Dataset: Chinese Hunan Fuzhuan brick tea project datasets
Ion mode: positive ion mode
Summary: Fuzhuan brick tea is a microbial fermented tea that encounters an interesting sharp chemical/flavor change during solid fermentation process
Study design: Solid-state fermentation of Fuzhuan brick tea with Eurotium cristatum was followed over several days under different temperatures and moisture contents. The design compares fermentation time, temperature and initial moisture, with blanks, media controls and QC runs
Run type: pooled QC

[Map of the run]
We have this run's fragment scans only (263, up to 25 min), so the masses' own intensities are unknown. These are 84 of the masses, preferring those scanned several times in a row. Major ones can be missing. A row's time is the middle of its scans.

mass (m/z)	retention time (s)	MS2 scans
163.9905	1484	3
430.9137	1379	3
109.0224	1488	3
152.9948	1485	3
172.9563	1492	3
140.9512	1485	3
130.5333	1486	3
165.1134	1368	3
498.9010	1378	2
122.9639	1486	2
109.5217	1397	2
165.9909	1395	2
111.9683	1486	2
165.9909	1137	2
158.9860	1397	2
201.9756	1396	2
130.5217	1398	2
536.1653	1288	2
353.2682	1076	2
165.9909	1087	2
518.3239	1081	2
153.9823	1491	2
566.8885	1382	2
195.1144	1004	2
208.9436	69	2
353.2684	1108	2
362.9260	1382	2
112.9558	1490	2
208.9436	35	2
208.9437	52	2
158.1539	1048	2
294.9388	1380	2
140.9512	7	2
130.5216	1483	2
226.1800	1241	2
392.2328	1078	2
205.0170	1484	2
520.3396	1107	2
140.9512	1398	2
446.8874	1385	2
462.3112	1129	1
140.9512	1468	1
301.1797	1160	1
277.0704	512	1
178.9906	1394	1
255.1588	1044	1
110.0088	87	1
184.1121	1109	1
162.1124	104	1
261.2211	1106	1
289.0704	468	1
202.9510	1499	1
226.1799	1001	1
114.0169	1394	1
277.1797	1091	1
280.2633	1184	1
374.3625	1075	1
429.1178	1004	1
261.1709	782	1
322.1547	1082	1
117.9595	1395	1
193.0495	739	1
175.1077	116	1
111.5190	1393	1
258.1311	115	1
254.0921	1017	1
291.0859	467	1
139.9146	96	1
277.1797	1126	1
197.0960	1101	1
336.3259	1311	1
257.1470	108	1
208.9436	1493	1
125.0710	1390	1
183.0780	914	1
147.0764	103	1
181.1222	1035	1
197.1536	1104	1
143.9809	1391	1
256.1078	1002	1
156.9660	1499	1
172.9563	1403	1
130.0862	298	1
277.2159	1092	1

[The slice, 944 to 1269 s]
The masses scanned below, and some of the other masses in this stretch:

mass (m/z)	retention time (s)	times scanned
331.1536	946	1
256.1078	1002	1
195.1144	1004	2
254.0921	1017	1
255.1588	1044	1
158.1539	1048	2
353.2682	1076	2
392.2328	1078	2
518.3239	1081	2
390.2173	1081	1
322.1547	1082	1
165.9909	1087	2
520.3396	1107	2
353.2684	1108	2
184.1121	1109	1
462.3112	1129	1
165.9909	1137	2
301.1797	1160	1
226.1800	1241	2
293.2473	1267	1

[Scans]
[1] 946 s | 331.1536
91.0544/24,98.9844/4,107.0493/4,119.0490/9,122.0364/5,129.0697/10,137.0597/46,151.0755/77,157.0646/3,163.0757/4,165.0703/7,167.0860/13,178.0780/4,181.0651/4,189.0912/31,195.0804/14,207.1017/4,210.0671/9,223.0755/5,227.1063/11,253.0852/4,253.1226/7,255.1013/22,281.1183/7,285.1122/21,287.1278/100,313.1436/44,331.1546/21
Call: Composition C19H23O5+; not identified further. Confidence 1.00.
Assigned peaks: 331.1546 precursor; 313.1436 C19H21O4+; 287.1278 C17H19O4+; 285.1122 C17H17O4+; 281.1183 C18H17O3+; 255.1013 C16H15O3+; 253.1226 C17H17O2+; 227.1063 C15H15O2+; 195.0804 C14H11O+; 189.0912 C12H13O2+; 181.0651 C13H9O+; 167.0860 C13H11+; 165.0703 C13H9+; 151.0755 C9H11O2+; 137.0597 C8H9O2+; 129.0697 C10H9+; 119.0490 C8H7O+; 91.0544 C7H7+

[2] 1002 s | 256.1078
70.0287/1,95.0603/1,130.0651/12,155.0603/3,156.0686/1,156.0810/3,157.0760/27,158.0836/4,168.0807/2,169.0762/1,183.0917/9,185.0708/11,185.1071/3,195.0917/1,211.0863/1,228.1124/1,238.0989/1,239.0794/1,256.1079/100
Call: Composition C14H14N3O2+; not identified further. Confidence 1.00.
Assigned peaks: 256.1079 precursor; 185.1071 C12H13N2+; 185.0708 C11H9N2O+; 183.0917 C12H11N2+; 169.0762 C11H9N2+; 168.0807 C12H10N+; 158.0836 C10H10N2+•; 157.0760 C10H9N2+; 156.0810 C11H10N+; 155.0603 C10H7N2+; 130.0651 C9H8N+

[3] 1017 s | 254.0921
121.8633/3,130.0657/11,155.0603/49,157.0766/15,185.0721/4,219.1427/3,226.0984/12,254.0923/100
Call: Ion C14H12N3O2+, likely [M+H]+ of C14H11N3O2; structure open. Confidence 0.89.
Chance of each structure for C14H11N3O2 [M+H]+: Cc1nc(O)c(C=C2C=Nc3ccccc32)[nH]c1=O (in silico): 0.23; not listed: 0.77
Assigned peaks: 254.0923 precursor; 226.0984 C13H12N3O+; 157.0766 C10H9N2+; 155.0603 C10H7N2+; 130.0657 C9H8N+

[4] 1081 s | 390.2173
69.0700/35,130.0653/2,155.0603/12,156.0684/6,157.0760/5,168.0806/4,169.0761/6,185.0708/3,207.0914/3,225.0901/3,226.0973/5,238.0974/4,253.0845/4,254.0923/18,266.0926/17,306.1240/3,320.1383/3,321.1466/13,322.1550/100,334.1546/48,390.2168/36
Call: Ion C24H28N3O2+, likely [M+H]+ of C24H27N3O2; structure open. Confidence 0.98.
Chance of each structure for C24H27N3O2 [M+H]+: C=CC(C)(C)c1[nH]c2c(CC=C(C)C)cccc2c1C=c1nc(O)c(=C)[nH]c1=O: 0.11; C=CC(C)(C)c1[nH]c2ccc(CC=C(C)C)cc2c1C=c1nc(O)c(=C)[nH]c1=O: 0.05; not listed: 0.84
Assigned peaks: 390.2168 precursor; 334.1546 C20H20N3O2+; 322.1550 C19H20N3O2+; 321.1466 C19H19N3O2+•; 266.0926 C15H12N3O2+; 254.0923 C14H12N3O2+; 226.0973 C13H12N3O+; 169.0761 C11H9N2+; 157.0760 C10H9N2+; 155.0603 C10H7N2+; 69.0700 C5H9+

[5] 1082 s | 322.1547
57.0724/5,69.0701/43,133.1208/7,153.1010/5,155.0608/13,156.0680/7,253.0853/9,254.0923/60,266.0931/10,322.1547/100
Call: Composition C19H20N3O2+; not identified further. Confidence 1.00. Likely class: Indoles and derivatives.
Assigned peaks: 322.1547 precursor; 266.0931 C15H12N3O2+; 254.0923 C14H12N3O2+; 253.0853 C14H11N3O2+•; 156.0680 C10H8N2+•; 155.0608 C10H7N2+; 69.0701 C5H9+

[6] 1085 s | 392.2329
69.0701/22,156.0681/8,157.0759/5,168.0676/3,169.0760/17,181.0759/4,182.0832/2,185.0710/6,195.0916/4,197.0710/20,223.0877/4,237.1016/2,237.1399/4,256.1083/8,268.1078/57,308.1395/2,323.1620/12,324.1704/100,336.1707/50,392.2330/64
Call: Ion C24H30N3O2+, likely [M+H]+ of C24H29N3O2; structure open. Confidence 0.94.
Chance of each structure for C24H29N3O2 [M+H]+: isoechinulin A, C=CC(C)(C)c1[nH]c2ccc(CC=C(C)C)cc2c1C=C1NC(=O)C(C)NC1=O: 0.20; Neoechinulin D, C=CC(C)(C)c1[nH]c2cc(CC=C(C)C)ccc2c1C=C1N=C(O)C(C)N=C1O: 0.14; variecolorin G, C=CC(C)(C)c1[nH]c2c(CC=C(C)C)cccc2c1C=C1N=C(O)C(C)N=C1O: 0.03; not listed: 0.63
Assigned peaks: 392.2330 precursor; 336.1707 C20H22N3O2+; 324.1704 C19H22N3O2+; 323.1620 C19H21N3O2+•; 268.1078 C15H14N3O2+; 256.1083 C14H14N3O2+; 197.0710 C12H9N2O+; 195.0916 C13H11N2+; 185.0710 C11H9N2O+; 181.0759 C12H9N2+; 169.0760 C11H9N2+; 157.0759 C10H9N2+; 69.0701 C5H9+

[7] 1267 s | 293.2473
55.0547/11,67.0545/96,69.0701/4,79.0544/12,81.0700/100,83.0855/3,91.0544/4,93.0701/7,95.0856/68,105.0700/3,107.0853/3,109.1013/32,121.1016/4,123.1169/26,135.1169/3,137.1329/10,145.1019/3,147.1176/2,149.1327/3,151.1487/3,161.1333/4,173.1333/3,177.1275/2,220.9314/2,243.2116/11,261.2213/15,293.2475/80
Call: A weak lead: FA 18:3 methyl ester, C19H32O2, [M+H]+. Confidence 0.53.
Assigned peaks: 293.2475 precursor; 261.2213 C18H29O+; 243.2116 C18H27+; 137.1329 C10H17+; 123.1169 C9H15+; 109.1013 C8H13+; 95.0856 C7H11+; 93.0701 C7H9+; 81.0700 C6H9+; 79.0544 C6H7+; 67.0545 C5H7+; 55.0547 C4H7+

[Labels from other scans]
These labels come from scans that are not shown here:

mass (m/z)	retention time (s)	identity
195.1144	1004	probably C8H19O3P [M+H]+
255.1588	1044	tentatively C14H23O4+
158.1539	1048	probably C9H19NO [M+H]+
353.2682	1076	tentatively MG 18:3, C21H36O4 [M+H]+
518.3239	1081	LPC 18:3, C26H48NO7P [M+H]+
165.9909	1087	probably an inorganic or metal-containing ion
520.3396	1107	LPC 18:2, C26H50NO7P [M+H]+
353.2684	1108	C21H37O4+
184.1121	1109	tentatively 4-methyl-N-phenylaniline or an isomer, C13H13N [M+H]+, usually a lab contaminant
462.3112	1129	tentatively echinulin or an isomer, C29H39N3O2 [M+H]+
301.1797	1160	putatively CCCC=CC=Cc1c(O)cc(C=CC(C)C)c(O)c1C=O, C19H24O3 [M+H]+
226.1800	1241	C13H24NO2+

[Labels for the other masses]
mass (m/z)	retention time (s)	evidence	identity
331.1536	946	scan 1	C19H23O5+
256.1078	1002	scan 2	C14H14N3O2+
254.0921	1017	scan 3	probably C14H11N3O2 [M+H]+
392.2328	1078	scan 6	probably C24H29N3O2 [M+H]+
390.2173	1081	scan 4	probably C24H27N3O2 [M+H]+
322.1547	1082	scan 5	C19H20N3O2+
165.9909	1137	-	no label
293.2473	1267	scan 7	tentatively FA 18:3 methyl ester, C19H32O2 [M+H]+